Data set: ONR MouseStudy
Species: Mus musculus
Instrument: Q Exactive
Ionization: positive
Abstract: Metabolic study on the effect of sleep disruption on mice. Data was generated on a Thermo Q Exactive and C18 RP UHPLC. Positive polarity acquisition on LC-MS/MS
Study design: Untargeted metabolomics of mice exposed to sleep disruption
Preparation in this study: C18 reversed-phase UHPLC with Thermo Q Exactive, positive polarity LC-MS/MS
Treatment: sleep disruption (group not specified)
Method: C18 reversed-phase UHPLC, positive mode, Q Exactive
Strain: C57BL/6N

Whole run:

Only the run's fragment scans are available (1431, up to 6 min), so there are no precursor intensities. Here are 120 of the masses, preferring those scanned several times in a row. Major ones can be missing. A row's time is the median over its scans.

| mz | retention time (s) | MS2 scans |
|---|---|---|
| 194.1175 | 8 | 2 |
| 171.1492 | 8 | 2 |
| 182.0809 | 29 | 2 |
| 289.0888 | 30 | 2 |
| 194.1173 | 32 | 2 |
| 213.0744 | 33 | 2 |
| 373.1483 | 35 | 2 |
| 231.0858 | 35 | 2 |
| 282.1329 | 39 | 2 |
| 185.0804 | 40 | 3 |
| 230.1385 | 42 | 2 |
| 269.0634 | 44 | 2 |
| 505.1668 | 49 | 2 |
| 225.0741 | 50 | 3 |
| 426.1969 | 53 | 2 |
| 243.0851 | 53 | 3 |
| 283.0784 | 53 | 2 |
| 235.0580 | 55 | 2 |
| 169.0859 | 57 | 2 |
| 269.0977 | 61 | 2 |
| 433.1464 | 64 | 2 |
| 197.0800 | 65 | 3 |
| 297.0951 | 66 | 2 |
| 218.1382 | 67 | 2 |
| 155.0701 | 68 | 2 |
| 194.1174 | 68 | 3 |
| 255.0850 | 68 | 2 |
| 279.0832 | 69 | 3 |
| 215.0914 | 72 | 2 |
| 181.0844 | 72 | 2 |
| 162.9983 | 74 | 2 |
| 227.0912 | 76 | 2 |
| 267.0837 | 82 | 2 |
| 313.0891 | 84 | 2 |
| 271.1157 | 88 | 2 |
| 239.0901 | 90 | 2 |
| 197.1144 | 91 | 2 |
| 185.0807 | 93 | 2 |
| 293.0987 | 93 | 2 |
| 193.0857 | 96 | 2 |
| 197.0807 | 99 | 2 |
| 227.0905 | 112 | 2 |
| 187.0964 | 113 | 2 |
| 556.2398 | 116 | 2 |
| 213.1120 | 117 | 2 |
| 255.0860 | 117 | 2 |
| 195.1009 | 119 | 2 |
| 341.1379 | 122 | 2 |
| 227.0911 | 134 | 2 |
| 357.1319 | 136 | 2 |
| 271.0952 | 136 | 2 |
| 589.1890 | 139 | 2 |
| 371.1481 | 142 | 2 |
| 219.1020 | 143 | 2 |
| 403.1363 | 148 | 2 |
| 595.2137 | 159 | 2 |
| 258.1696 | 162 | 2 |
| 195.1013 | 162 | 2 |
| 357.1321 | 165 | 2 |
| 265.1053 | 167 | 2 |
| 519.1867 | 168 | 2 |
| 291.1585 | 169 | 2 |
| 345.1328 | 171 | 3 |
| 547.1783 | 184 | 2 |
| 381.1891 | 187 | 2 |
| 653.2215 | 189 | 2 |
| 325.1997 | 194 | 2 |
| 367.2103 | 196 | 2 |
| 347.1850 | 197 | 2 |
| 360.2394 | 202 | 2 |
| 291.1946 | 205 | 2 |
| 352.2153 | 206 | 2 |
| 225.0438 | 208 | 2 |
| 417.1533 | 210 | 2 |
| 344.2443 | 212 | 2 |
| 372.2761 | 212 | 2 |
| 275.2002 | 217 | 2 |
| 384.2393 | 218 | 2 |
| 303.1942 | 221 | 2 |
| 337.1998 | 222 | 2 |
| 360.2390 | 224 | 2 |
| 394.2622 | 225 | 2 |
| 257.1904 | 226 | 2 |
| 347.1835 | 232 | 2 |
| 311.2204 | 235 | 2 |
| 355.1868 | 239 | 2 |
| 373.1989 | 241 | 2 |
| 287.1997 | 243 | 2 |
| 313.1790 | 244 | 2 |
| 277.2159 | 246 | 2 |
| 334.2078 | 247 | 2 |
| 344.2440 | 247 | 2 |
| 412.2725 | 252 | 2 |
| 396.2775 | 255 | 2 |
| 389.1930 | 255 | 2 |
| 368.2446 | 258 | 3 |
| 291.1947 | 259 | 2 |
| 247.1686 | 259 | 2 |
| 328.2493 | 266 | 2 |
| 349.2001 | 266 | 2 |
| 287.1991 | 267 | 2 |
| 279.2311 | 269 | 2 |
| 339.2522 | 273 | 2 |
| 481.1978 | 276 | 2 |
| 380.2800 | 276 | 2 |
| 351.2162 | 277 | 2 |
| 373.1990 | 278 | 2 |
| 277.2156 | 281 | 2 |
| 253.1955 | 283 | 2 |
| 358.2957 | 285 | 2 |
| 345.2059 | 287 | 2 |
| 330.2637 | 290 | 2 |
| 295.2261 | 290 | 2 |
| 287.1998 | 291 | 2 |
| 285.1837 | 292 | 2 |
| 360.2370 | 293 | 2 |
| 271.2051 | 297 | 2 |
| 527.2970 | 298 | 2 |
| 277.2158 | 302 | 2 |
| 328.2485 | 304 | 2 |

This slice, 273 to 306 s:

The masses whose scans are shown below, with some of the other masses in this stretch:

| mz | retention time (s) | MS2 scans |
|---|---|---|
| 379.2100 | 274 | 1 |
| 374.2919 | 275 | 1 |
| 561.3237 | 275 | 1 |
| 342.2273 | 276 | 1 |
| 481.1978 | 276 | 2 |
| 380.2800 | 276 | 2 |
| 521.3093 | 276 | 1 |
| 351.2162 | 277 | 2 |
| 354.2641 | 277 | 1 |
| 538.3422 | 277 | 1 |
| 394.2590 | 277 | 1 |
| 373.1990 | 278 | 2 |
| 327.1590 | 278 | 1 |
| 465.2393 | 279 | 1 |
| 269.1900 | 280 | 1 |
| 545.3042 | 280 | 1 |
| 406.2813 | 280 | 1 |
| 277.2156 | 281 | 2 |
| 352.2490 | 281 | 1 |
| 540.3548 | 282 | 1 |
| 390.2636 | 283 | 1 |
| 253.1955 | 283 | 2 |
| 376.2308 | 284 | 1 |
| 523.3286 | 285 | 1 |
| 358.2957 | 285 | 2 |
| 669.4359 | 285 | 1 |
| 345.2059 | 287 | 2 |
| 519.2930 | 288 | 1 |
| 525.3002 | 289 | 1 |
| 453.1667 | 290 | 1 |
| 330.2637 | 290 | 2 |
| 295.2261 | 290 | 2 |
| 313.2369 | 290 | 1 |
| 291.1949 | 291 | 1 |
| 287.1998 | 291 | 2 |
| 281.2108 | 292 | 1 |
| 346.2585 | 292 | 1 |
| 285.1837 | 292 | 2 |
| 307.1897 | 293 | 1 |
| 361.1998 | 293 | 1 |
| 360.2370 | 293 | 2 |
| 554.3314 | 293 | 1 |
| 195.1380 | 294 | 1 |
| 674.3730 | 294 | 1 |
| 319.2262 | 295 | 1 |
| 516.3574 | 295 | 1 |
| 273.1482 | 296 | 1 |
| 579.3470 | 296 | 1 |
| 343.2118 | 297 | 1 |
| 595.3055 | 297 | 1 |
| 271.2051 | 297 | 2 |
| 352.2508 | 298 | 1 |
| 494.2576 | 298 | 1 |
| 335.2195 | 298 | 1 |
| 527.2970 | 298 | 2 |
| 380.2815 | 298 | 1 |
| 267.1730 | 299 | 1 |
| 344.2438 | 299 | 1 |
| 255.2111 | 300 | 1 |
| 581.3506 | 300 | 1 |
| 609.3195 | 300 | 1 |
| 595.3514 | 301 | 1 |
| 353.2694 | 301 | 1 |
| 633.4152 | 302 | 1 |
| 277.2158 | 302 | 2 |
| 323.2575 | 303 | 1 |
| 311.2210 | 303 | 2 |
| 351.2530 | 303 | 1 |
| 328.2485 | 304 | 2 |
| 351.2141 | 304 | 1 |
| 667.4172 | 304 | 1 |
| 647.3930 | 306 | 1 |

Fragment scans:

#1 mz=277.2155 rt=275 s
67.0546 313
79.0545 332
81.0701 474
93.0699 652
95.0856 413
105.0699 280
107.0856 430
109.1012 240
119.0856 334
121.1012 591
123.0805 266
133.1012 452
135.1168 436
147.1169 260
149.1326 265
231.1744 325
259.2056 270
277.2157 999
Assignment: The ion is C18H29O2+. Confidence 1.00.
Assigned peaks: 277.2157: precursor | 259.2056: C18H27O+ loss of H2O | 231.1744: C16H23O+ loss of C2H6O | 149.1326: C11H17+ loss of C7H12O2 | 147.1169: C11H15+ loss of C7H14O2 | 135.1168: C10H15+ loss of C8H14O2 | 133.1012: C10H13+ loss of C8H16O2 | 123.0805: C8H11O+ loss of C10H18O | 121.1012: C9H13+ loss of C9H16O2 | 119.0856: C9H11+ loss of C9H18O2 | 109.1012: C8H13+ loss of C10H16O2 | 107.0856: C8H11+ loss of C10H18O2 | 105.0699: C8H9+ loss of C10H20O2 | 95.0856: C7H11+ loss of C11H18O2 | 93.0699: C7H9+ loss of C11H20O2 | 81.0701: C6H9+ loss of C12H20O2 | 79.0545: C6H7+ loss of C12H22O2 | 67.0546: C5H7+

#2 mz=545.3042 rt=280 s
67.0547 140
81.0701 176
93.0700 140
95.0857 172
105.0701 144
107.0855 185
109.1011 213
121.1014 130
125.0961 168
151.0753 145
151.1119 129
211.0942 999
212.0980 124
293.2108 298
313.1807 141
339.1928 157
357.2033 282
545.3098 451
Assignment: Low-mass fragments fit 151.1119 C10H15O+, 121.1014 C9H13+, 109.1011 C8H13+, 107.0855 C8H11+, 105.0701 C8H9+, 95.0857 C7H11+, 93.0700 C7H9+, 81.0701 C6H9+, 67.0547 C5H7+. Formula: undetermined. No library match.

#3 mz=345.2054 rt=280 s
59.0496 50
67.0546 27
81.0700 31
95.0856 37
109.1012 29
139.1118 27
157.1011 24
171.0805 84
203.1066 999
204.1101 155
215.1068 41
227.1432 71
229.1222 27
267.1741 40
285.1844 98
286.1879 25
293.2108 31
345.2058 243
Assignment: The ion is C21H29O4+. Confidence 1.00.
Assigned peaks: 345.2058: precursor | 285.1844: C19H25O2+ loss of C2H4O2 | 227.1432: C16H19O+ loss of C5H10O3 | 215.1068: C14H15O2+ loss of C7H14O2 | 203.1066: C13H15O2+ loss of C8H14O2 | 171.0805: C12H11O+ loss of C9H18O3 | 59.0496: C3H7O+

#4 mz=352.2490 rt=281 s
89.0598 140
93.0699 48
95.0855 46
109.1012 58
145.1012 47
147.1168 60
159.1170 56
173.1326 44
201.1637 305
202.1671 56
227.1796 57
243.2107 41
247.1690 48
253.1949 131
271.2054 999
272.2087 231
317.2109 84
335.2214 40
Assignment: Likely formula C20H30O4 ([M+NH4]+, ion C20H34NO4+). Confidence 0.96.
Structure candidates for C20H30O4 [M+NH4]+, most likely first: CC12CCC3(C1)C(=O)CC1C(C)(C(=O)O)CCCC1(C)C3C(O)C2 (0.06) | CC12CCOC1C1C(=O)CC3C(C)(C(=O)O)CCCC3(C)C1CC2 (0.05) | not listed (0.89)
Assigned peaks: 335.2214: C20H31O4+ loss of NH3 | 317.2109: C20H29O3+ loss of H2O + NH3 | 271.2054: C19H27O+ | 253.1949: C19H25+ | 247.1690: C16H23O2+ loss of C4H11NO2 | 243.2107: C18H27+ loss of C2H7NO4 | 227.1796: C17H23+ | 201.1637: C15H21+ loss of C5H13NO4 | 173.1326: C13H17+ loss of C7H17NO4 | 159.1170: C12H15+ loss of C8H19NO4 | 147.1168: C11H15+ | 145.1012: C11H13+ | 109.1012: C8H13+ | 95.0855: C7H11+ | 93.0699: C7H9+

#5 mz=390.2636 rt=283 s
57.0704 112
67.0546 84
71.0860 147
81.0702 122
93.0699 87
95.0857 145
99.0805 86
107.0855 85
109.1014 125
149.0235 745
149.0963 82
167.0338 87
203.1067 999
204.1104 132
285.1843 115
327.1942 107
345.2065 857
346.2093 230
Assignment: Likely formula C23H32O4 ([M+NH4]+, ion C23H36NO4+). Confidence 0.98.
Assigned peaks: 345.2065: C21H29O4+ loss of C2H7N | 327.1942: C21H27O3+ | 285.1843: C19H25O2+ loss of C4H11NO2 | 203.1067: C13H15O2+ loss of C10H21NO2 | 167.0338: C8H7O4+ | 149.0963: C10H13O+ | 149.0235: C8H5O3+ | 109.1014: C8H13+ | 107.0855: C8H11+ | 99.0805: C6H11O+ | 95.0857: C7H11+ | 93.0699: C7H9+ | 81.0702: C6H9+ | 71.0860: C5H11+ | 67.0546: C5H7+ | 57.0704: C4H9+

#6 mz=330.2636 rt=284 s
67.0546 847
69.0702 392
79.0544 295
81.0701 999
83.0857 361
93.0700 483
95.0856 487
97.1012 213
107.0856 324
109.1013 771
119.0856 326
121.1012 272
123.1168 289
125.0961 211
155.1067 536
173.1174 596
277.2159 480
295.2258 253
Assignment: The ion is C18H36NO4+. Confidence 1.00.
Assigned peaks: 295.2258: C18H31O3+ loss of H2O + NH3 | 277.2159: C18H29O2+ loss of 2 H2O + NH3 | 173.1174: C9H17O3+ loss of C9H19NO | 155.1067: C9H15O2+ loss of C9H21NO2 | 125.0961: C8H13O+ | 123.1168: C9H15+ | 121.1012: C9H13+ | 119.0856: C9H11+ | 109.1013: C8H13+ | 107.0856: C8H11+ | 97.1012: C7H13+ | 95.0856: C7H11+ | 93.0700: C7H9+ | 83.0857: C6H11+ | 81.0701: C6H9+ | 79.0544: C6H7+ | 69.0702: C5H9+ | 67.0546: C5H7+

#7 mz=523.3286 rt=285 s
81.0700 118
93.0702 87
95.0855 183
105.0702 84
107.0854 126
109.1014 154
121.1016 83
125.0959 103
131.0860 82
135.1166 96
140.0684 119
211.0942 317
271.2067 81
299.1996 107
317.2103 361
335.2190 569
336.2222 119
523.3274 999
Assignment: Tentative composition C29H47O8+. This ion alone may not settle the call. Confidence 0.61.
Assigned peaks: 523.3274: precursor | 317.2103: C20H29O3+ | 299.1996: C20H27O2+ | 271.2067: C19H27O+ | 135.1166: C10H15+ | 131.0860: C10H11+ | 125.0959: C8H13O+ | 121.1016: C9H13+ | 109.1014: C8H13+ | 107.0854: C8H11+ | 105.0702: C8H9+ | 95.0855: C7H11+ | 93.0702: C7H9+ | 81.0700: C6H9+

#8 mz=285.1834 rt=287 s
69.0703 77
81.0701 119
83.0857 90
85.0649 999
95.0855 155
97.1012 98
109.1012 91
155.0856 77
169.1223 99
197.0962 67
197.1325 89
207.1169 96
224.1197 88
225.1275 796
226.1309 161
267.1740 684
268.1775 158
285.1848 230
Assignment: Tentative composition C19H25O2+. Confidence 0.79.
Assigned peaks: 285.1848: precursor | 267.1740: C19H23O+ loss of H2O | 225.1275: C16H17O+ loss of C3H8O | 207.1169: C16H15+ | 197.1325: C15H17+ loss of C4H8O2 | 197.0962: C14H13O+ loss of C5H12O | 169.1223: C10H17O2+ loss of C9H8 | 155.0856: C12H11+ loss of C7H14O2 | 109.1012: C8H13+ loss of C11H12O2 | 97.1012: C7H13+ loss of C12H12O2 | 95.0855: C7H11+ loss of C12H14O2 | 85.0649: C5H9O+ | 83.0857: C6H11+ | 81.0701: C6H9+ | 69.0703: C5H9+

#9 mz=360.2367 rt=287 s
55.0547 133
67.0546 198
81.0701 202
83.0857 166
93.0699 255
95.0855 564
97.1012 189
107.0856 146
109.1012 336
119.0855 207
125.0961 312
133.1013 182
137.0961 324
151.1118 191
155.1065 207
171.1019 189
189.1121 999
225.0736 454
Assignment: Likely formula C18H30O6 ([M+NH4]+, ion C18H34NO6+). Confidence 0.95.
Assigned peaks: 189.1121: C9H17O4+ loss of C9H17NO2 | 171.1019: C9H15O3+ loss of C9H19NO3 | 155.1065: C9H15O2+ | 151.1118: C10H15O+ | 137.0961: C9H13O+ | 133.1013: C10H13+ | 125.0961: C8H13O+ | 119.0855: C9H11+ | 109.1012: C8H13+ | 107.0856: C8H11+ | 97.1012: C7H13+ | 95.0855: C7H11+ | 93.0699: C7H9+ | 83.0857: C6H11+ | 81.0701: C6H9+ | 67.0546: C5H7+ | 55.0547: C4H7+

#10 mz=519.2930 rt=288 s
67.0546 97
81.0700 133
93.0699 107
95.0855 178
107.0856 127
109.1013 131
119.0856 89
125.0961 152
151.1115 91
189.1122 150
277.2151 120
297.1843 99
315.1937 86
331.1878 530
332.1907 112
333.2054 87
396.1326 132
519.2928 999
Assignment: Low-mass fragments fit 119.0856 C9H11+, 109.1013 C8H13+, 107.0856 C8H11+, 95.0855 C7H11+, 93.0699 C7H9+, 81.0700 C6H9+, 67.0546 C5H7+. Formula: undetermined. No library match.

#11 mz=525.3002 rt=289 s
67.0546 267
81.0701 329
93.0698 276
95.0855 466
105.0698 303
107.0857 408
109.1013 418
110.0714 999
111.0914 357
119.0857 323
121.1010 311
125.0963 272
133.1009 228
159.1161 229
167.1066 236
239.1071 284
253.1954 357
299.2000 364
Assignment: Low-mass fragments fit 159.1161 C12H15+, 133.1009 C10H13+, 125.0963 C8H13O+, 121.1010 C9H13+, 119.0857 C9H11+, 111.0914 C6H11N2+, 109.1013 C8H13+, 107.0857 C8H11+, 105.0698 C8H9+, 95.0855 C7H11+, 93.0698 C7H9+, 81.0701 C6H9+, 67.0546 C5H7+. Formula: undetermined. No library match.

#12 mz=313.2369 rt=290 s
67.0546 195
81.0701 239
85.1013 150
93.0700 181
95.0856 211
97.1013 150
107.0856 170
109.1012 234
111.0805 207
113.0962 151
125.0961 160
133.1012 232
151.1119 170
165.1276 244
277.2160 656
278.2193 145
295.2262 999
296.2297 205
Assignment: Likely formula C18H32O4 ([M+H]+, ion C18H33O4+). Confidence 0.90.
Assigned peaks: 295.2262: C18H31O3+ loss of H2O | 277.2160: C18H29O2+ loss of 2 H2O | 165.1276: C11H17O+ loss of C7H16O3 | 151.1119: C10H15O+ loss of C8H18O3 | 133.1012: C10H13+ | 125.0961: C8H13O+ loss of C10H20O3 | 113.0962: C7H13O+ | 111.0805: C7H11O+ | 109.1012: C8H13+ | 107.0856: C8H11+ | 97.1013: C7H13+ | 95.0856: C7H11+ | 93.0700: C7H9+ | 85.1013: C6H13+ | 81.0701: C6H9+ | 67.0546: C5H7+

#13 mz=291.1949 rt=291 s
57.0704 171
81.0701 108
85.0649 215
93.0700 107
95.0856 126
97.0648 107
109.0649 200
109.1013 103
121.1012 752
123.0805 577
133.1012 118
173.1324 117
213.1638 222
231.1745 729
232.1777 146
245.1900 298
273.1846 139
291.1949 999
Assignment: The ion is C18H27O3+. Confidence 1.00.
Assigned peaks: 291.1949: precursor | 273.1846: C18H25O2+ loss of H2O | 245.1900: C17H25O+ loss of CH2O2 | 231.1745: C16H23O+ loss of C2H4O2 | 213.1638: C16H21+ loss of C2H6O3 | 173.1324: C13H17+ loss of C5H10O3 | 133.1012: C10H13+ loss of C8H14O3 | 123.0805: C8H11O+ loss of C10H16O2 | 121.1012: C9H13+ loss of C9H14O3 | 109.1013: C8H13+ loss of C10H14O3 | 109.0649: C7H9O+ loss of C11H18O2 | 97.0648: C6H9O+ loss of C12H18O2 | 95.0856: C7H11+ loss of C11H16O3 | 93.0700: C7H9+ loss of C11H18O3 | 85.0649: C5H9O+ | 81.0701: C6H9+ | 57.0704: C4H9+

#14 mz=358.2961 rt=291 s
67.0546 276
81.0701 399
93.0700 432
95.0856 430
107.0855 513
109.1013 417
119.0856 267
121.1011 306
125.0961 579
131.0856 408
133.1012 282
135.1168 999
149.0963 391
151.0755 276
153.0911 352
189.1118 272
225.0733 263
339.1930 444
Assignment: Tentative composition C20H40NO4+. This scan alone may not settle the call. Confidence 0.87.
Assigned peaks: 189.1118: C9H17O4+ loss of C11H23N | 153.0911: C9H13O2+ | 151.0755: C9H11O2+ | 149.0963: C10H13O+ | 135.1168: C10H15+ | 133.1012: C10H13+ | 131.0856: C10H11+ | 125.0961: C8H13O+ | 121.1011: C9H13+ | 119.0856: C9H11+ | 109.1013: C8H13+ | 107.0855: C8H11+ | 95.0856: C7H11+ | 93.0700: C7H9+ | 81.0701: C6H9+ | 67.0546: C5H7+

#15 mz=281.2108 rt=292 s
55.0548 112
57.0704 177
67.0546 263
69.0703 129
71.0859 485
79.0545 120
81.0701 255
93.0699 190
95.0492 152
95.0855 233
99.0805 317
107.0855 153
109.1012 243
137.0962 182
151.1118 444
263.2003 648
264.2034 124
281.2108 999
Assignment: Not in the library, but it fragments like FA 18:3;O offset by -14.0157 = -CH2. So [M+H]+ of C17H28O3. The link is tentative.
Assigned peaks: 281.2108: precursor | 263.2003: C17H27O2+ loss of H2O | 151.1118: C10H15O+ loss of C7H14O2 | 137.0962: C9H13O+ loss of C8H16O2 | 109.1012: C8H13+ loss of C9H16O3 | 107.0855: C8H11+ loss of C9H18O3 | 99.0805: C6H11O+ loss of C11H18O2 | 95.0855: C7H11+ loss of C10H18O3 | 95.0492: C6H7O+ loss of C11H22O2 | 93.0699: C7H9+ loss of C10H20O3 | 81.0701: C6H9+ | 79.0545: C6H7+ | 71.0859: C5H11+ | 69.0703: C5H9+ | 67.0546: C5H7+ | 57.0704: C4H9+ | 55.0548: C4H7+

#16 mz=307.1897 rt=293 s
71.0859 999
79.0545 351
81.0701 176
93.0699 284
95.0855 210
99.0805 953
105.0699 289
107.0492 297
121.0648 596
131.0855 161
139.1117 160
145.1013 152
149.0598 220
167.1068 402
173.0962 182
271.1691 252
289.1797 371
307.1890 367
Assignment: The ion is C18H27O4+. Confidence 0.99.
Assigned peaks: 307.1890: precursor | 289.1797: C18H25O3+ loss of H2O | 271.1691: C18H23O2+ loss of 2 H2O | 173.0962: C12H13O+ loss of C6H14O3 | 167.1068: C10H15O2+ loss of C8H12O2 | 149.0598: C9H9O2+ loss of C9H18O2 | 145.1013: C11H13+ loss of C7H14O4 | 139.1117: C9H15O+ loss of C9H12O3 | 131.0855: C10H11+ loss of C8H16O4 | 121.0648: C8H9O+ loss of C10H18O3 | 107.0492: C7H7O+ | 105.0699: C8H9+ | 99.0805: C6H11O+ | 95.0855: C7H11+ | 93.0699: C7H9+ | 81.0701: C6H9+ | 79.0545: C6H7+ | 71.0859: C5H11+

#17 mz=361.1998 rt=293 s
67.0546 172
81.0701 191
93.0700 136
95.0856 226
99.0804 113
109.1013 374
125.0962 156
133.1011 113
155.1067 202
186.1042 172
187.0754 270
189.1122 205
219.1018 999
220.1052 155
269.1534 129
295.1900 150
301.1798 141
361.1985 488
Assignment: Likely formula C21H28O5 ([M+H]+, ion C21H29O5+). Confidence 0.77.
Structure candidates for C21H28O5 [M+H]+, most likely first: COC(=O)c1cc2c(cc1OC)C1(C)CCCC(C)(C(=O)OC)C1CC2 (0.26) | COC(=O)C1(C)CCCC2(C)c3cc(OCCC(=O)O)ccc3CCC12 (0.05) | COC(=O)C1(C)CCCC2(C)c3cc(OC)c(OC(C)=O)cc3CCC12 (0.04) | not listed (0.65)
Assigned peaks: 361.1985: precursor | 301.1798: C19H25O3+ loss of C2H4O2 | 295.1900: C17H27O4+ loss of C4H2O | 269.1534: C18H21O2+ loss of C3H8O3 | 219.1018: C13H15O3+ loss of C8H14O2 | 189.1122: C9H17O4+ loss of C12H12O | 187.0754: C12H11O2+ loss of C9H18O3 | 186.1042: C13H14O+• | 155.1067: C9H15O2+ | 133.1011: C10H13+ | 125.0962: C8H13O+ | 109.1013: C8H13+ | 99.0804: C6H11O+ | 95.0856: C7H11+ | 93.0700: C7H9+ | 81.0701: C6H9+ | 67.0546: C5H7+

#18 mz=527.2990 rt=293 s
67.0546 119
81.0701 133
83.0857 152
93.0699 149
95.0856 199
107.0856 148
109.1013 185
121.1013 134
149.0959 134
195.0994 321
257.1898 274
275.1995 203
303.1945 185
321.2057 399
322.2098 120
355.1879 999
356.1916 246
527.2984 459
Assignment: Low-mass fragments fit 121.1013 C9H13+, 109.1013 C8H13+, 107.0856 C8H11+, 95.0856 C7H11+, 93.0699 C7H9+, 83.0857 C6H11+, 81.0701 C6H9+, 67.0546 C5H7+. Formula: undetermined. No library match.

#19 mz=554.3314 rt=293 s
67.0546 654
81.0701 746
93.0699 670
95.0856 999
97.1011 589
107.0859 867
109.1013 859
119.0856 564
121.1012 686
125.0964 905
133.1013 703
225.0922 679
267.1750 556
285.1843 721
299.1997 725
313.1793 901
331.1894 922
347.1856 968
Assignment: Tentative composition C29H48NO9+. Confidence 0.76.
Assigned peaks: 347.1856: C20H27O5+ | 331.1894: C20H27O4+ | 299.1997: C20H27O2+ | 285.1843: C19H25O2+ | 267.1750: C19H23O+ | 225.0922: C15H13O2+ | 133.1013: C10H13+ | 125.0964: C8H13O+ | 121.1012: C9H13+ | 119.0856: C9H11+ | 109.1013: C8H13+ | 107.0859: C8H11+ | 97.1011: C7H13+ | 95.0856: C7H11+ | 93.0699: C7H9+ | 81.0701: C6H9+ | 67.0546: C5H7+

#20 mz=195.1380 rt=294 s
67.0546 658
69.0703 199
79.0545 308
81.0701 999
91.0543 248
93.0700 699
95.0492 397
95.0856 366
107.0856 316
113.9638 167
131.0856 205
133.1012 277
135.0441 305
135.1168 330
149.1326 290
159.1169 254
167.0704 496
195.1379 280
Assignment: The ion is C12H19O2+. Confidence 1.00.
Assigned peaks: 195.1379: precursor | 159.1169: C12H15+ loss of 2 H2O | 149.1326: C11H17+ loss of CH2O2 | 135.1168: C10H15+ loss of C2H4O2 | 133.1012: C10H13+ loss of C2H6O2 | 131.0856: C10H11+ | 107.0856: C8H11+ loss of C4H8O2 | 95.0856: C7H11+ loss of C5H8O2 | 95.0492: C6H7O+ loss of C6H12O | 93.0700: C7H9+ loss of C5H10O2 | 91.0543: C7H7+ loss of C5H12O2 | 81.0701: C6H9+ loss of C6H10O2 | 79.0545: C6H7+ loss of C6H12O2 | 69.0703: C5H9+ loss of C7H10O2 | 67.0546: C5H7+ loss of C7H12O2

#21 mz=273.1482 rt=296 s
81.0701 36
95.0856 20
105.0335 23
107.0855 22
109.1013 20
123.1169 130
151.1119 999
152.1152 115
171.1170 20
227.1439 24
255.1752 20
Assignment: The ion is C17H21O3+. Confidence 0.99.
Assigned peaks: 151.1119: C10H15O+ loss of C7H6O2 | 123.1169: C9H15+ loss of C8H6O3

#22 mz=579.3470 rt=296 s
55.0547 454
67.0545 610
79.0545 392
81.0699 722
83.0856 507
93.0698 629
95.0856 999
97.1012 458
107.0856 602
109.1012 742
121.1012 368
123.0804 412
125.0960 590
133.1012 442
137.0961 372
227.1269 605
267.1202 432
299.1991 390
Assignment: Low-mass fragments fit 133.1012 C10H13+, 121.1012 C9H13+, 109.1012 C8H13+, 107.0856 C8H11+, 97.1012 C7H13+, 95.0856 C7H11+, 93.0698 C7H9+, 83.0856 C6H11+, 81.0699 C6H9+, 79.0545 C6H7+, 67.0545 C5H7+, 55.0547 C4H7+. Tentative formulas, best first: C27H51N2O11+, score 0.08. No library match.

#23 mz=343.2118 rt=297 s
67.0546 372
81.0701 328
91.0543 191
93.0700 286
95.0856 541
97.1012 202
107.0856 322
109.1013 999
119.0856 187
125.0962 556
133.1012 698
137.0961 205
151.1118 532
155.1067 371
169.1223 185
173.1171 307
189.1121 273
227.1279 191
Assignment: Elutes with scan 9, and the two masses fit one molecule, C18H30O6, as [M+NH4]+ there and [M+H]+ here. So this ion is probably C18H31O6+.
Assigned peaks: 227.1279: C12H19O4+ loss of C6H12O2 | 189.1121: C9H17O4+ loss of C9H14O2 | 173.1171: C9H17O3+ loss of C9H14O3 | 169.1223: C10H17O2+ loss of C8H14O4 | 155.1067: C9H15O2+ loss of C9H16O4 | 151.1118: C10H15O+ loss of C8H16O5 | 137.0961: C9H13O+ | 133.1012: C10H13+ | 125.0962: C8H13O+ | 119.0856: C9H11+ | 109.1013: C8H13+ | 107.0856: C8H11+ | 97.1012: C7H13+ | 95.0856: C7H11+ | 93.0700: C7H9+ | 91.0543: C7H7+ | 81.0701: C6H9+ | 67.0546: C5H7+

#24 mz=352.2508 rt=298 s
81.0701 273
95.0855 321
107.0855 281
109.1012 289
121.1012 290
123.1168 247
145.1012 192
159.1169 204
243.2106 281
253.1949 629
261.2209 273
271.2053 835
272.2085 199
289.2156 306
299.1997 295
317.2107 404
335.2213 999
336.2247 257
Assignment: Low-mass fragments fit 159.1169 C12H15+, 145.1012 C11H13+, 123.1168 C9H15+, 121.1012 C9H13+, 109.1012 C8H13+, 107.0855 C8H11+, 95.0855 C7H11+, 81.0701 C6H9+. Formula: undetermined. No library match.

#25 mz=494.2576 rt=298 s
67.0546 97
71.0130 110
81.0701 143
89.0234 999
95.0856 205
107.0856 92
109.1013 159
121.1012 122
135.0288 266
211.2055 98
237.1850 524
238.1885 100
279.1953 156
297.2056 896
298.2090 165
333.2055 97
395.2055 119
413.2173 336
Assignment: Likely formula C22H36O11 ([M+NH4]+, ion C22H40NO11+). Confidence 0.95.
Assigned peaks: 413.2173: C21H33O8+ | 395.2055: C21H31O7+ | 333.2055: C20H29O4+ | 297.2056: C17H29O4+ loss of C5H11NO7 | 279.1953: C17H27O3+ | 237.1850: C15H25O2+ | 211.2055: C14H27O+ | 135.0288: C4H7O5+ | 121.1012: C9H13+ | 109.1013: C8H13+ | 107.0856: C8H11+ | 95.0856: C7H11+ | 89.0234: C3H5O3+ | 81.0701: C6H9+ | 71.0130: C3H3O2+ | 67.0546: C5H7+

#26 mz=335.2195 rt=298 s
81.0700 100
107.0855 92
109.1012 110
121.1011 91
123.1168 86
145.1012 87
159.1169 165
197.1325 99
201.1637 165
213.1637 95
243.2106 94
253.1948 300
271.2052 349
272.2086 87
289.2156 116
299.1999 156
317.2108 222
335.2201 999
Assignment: The ion is C20H31O4+. Confidence 1.00. Class: Prenol lipids.
Assigned peaks: 335.2201: precursor | 317.2108: C20H29O3+ loss of H2O | 299.1999: C20H27O2+ loss of 2 H2O | 289.2156: C19H29O2+ loss of CH2O2 | 271.2052: C19H27O+ loss of CH2O2 + H2O | 253.1948: C19H25+ | 243.2106: C18H27+ loss of C2H4O4 | 213.1637: C16H21+ loss of C4H10O4 | 201.1637: C15H21+ loss of C5H10O4 | 159.1169: C12H15+ loss of C8H16O4 | 145.1012: C11H13+ loss of C9H18O4 | 123.1168: C9H15+ | 121.1011: C9H13+ | 109.1012: C8H13+ | 107.0855: C8H11+ | 81.0700: C6H9+

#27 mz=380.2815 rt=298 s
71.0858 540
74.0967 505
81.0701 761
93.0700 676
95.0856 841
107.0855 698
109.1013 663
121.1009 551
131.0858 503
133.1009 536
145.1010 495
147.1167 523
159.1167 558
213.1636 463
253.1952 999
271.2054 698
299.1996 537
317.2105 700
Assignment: Tentative composition C22H38NO4+. This ion alone may not settle the call. Confidence 0.74.
Assigned peaks: 317.2105: C20H29O3+ | 299.1996: C20H27O2+ | 271.2054: C19H27O+ | 253.1952: C19H25+ | 159.1167: C12H15+ | 147.1167: C11H15+ | 145.1010: C11H13+ | 133.1009: C10H13+ | 131.0858: C10H11+ | 121.1009: C9H13+ | 109.1013: C8H13+ | 107.0855: C8H11+ | 95.0856: C7H11+ | 93.0700: C7H9+ | 81.0701: C6H9+ | 74.0967: C4H12N+ | 71.0858: C5H11+

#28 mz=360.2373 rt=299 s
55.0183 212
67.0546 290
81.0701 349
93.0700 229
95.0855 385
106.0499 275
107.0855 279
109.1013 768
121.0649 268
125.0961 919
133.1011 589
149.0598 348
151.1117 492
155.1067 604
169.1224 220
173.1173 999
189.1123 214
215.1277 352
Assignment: Tentative composition C18H34NO6+. Confidence 0.77.
Assigned peaks: 215.1277: C11H19O4+ loss of C7H15NO2 | 189.1123: C9H17O4+ loss of C9H17NO2 | 173.1173: C9H17O3+ loss of C9H17NO3 | 169.1224: C10H17O2+ loss of C8H17NO4 | 155.1067: C9H15O2+ | 151.1117: C10H15O+ | 149.0598: C9H9O2+ | 133.1011: C10H13+ | 125.0961: C8H13O+ | 121.0649: C8H9O+ | 109.1013: C8H13+ | 107.0855: C8H11+ | 95.0855: C7H11+ | 93.0700: C7H9+ | 81.0701: C6H9+ | 67.0546: C5H7+ | 55.0183: C3H3O+

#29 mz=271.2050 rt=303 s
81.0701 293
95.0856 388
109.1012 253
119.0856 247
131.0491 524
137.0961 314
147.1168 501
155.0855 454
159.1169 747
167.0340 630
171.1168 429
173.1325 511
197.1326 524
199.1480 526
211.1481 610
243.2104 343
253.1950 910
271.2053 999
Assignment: The ion is C19H27O+. Confidence 1.00.
Assigned peaks: 271.2053: precursor | 253.1950: C19H25+ loss of H2O | 243.2104: C18H27+ loss of CO | 211.1481: C16H19+ loss of C3H8O | 199.1480: C15H19+ loss of C4H8O | 197.1326: C15H17+ loss of C4H10O | 173.1325: C13H17+ loss of C6H10O | 171.1168: C13H15+ loss of C6H12O | 159.1169: C12H15+ loss of C7H12O | 155.0855: C12H11+ loss of C7H16O | 147.1168: C11H15+ loss of C8H12O | 137.0961: C9H13O+ loss of C10H14 | 131.0491: C9H7O+ loss of C10H20 | 119.0856: C9H11+ loss of C10H16O | 109.1012: C8H13+ loss of C11H14O | 95.0856: C7H11+ loss of C12H16O | 81.0701: C6H9+ loss of C13H18O

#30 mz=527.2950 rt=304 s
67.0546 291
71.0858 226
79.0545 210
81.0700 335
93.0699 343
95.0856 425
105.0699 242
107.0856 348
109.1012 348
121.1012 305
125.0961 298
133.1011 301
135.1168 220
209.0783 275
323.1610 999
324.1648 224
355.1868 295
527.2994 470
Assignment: Low-mass fragments fit 135.1168 C10H15+, 133.1011 C10H13+, 121.1012 C9H13+, 109.1012 C8H13+, 107.0856 C8H11+, 105.0699 C8H9+, 95.0856 C7H11+, 93.0699 C7H9+, 81.0700 C6H9+, 79.0545 C6H7+, 71.0858 C5H11+, 67.0546 C5H7+. Tentative formulas, best first: C26H43N2O9+, score 0.36. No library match. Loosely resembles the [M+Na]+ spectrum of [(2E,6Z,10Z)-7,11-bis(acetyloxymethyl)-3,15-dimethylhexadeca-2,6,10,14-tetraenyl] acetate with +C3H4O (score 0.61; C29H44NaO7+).

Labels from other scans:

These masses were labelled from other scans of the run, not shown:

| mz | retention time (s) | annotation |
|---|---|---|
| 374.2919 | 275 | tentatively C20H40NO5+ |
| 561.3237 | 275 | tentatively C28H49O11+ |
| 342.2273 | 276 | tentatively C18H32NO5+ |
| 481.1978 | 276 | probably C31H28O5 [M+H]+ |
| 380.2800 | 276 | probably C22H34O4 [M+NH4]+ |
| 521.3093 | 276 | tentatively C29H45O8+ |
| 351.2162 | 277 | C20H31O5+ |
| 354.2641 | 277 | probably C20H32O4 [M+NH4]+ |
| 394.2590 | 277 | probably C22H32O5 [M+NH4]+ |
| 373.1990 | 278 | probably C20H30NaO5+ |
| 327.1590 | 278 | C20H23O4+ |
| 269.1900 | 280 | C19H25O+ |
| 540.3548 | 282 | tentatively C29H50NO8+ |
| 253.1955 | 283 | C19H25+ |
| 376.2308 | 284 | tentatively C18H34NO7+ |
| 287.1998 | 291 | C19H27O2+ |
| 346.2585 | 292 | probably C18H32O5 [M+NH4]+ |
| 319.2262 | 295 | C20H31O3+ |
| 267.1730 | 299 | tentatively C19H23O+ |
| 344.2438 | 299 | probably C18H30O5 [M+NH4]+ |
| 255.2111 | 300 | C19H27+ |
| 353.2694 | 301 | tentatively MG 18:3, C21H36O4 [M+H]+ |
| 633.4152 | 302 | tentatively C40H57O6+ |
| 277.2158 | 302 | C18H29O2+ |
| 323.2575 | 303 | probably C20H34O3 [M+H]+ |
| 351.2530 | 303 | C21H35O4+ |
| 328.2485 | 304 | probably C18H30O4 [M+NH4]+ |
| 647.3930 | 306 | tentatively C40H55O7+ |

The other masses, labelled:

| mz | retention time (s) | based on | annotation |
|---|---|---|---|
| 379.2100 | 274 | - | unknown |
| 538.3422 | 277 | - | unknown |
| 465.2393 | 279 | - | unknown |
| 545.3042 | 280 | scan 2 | unknown |
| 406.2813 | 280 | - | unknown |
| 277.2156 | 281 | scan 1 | C18H29O2+ |
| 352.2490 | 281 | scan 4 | probably C20H30O4 [M+NH4]+ |
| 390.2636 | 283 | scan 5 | probably C23H32O4 [M+NH4]+ |
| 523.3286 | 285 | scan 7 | tentatively C29H47O8+ |
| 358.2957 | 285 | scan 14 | tentatively C20H40NO4+ |
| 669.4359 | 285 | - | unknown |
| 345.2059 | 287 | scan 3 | C21H29O4+ |
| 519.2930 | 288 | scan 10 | unknown |
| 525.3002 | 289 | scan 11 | unknown |
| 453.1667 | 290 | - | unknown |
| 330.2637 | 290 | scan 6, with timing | probably [M+NH4]+ of the molecule that gives 313.2369 (C18H32O4) |
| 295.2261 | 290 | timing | probably [M+H-H2O]+ of the molecule that gives 313.2369 (C18H32O4) |
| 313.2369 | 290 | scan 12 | probably C18H32O4 [M+H]+ |
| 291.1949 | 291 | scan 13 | C18H27O3+ |
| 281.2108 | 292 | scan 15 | probably C17H28O3 [M+H]+ |
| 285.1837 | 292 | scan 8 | tentatively C19H25O2+ |
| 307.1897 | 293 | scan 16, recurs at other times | C18H27O4+ (perhaps background, or a peak's tail) |
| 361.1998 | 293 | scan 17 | probably C21H28O5 [M+H]+ |
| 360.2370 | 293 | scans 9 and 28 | probably C18H30O6 [M+NH4]+ |
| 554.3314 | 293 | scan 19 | tentatively C29H48NO9+ |
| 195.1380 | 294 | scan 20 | C12H19O2+ |
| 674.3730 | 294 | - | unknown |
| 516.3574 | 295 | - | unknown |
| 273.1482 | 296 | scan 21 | C17H21O3+ |
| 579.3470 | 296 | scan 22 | unknown |
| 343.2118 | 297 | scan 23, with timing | probably [M+H]+ of the molecule that gives 360.2370 (C18H30O6) |
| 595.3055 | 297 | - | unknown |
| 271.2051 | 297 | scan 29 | C19H27O+ |
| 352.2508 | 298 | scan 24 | unknown |
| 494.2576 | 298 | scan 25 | probably C22H36O11 [M+NH4]+ |
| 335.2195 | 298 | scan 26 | C20H31O4+ |
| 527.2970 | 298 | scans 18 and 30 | unknown |
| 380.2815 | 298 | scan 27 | tentatively C22H38NO4+ |
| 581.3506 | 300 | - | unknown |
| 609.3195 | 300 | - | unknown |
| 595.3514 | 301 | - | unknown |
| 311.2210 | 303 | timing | probably [M+H]+ of the molecule that gives 328.2485 (C18H30O4) |
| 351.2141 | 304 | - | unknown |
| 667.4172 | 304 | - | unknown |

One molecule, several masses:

- At 290 s, 3 masses probably come from one molecule, C18H32O4: 313.2369 [M+H]+, 330.2637 [M+NH4]+ and 295.2261 [M+H-H2O]+.
- At 293 s, 2 masses probably come from one molecule, C18H30O6: 360.2370 [M+NH4]+ and 343.2118 [M+H]+.
- At 304 s, 2 masses probably come from one molecule, C18H30O4: 328.2485 [M+NH4]+ and 311.2210 [M+H]+.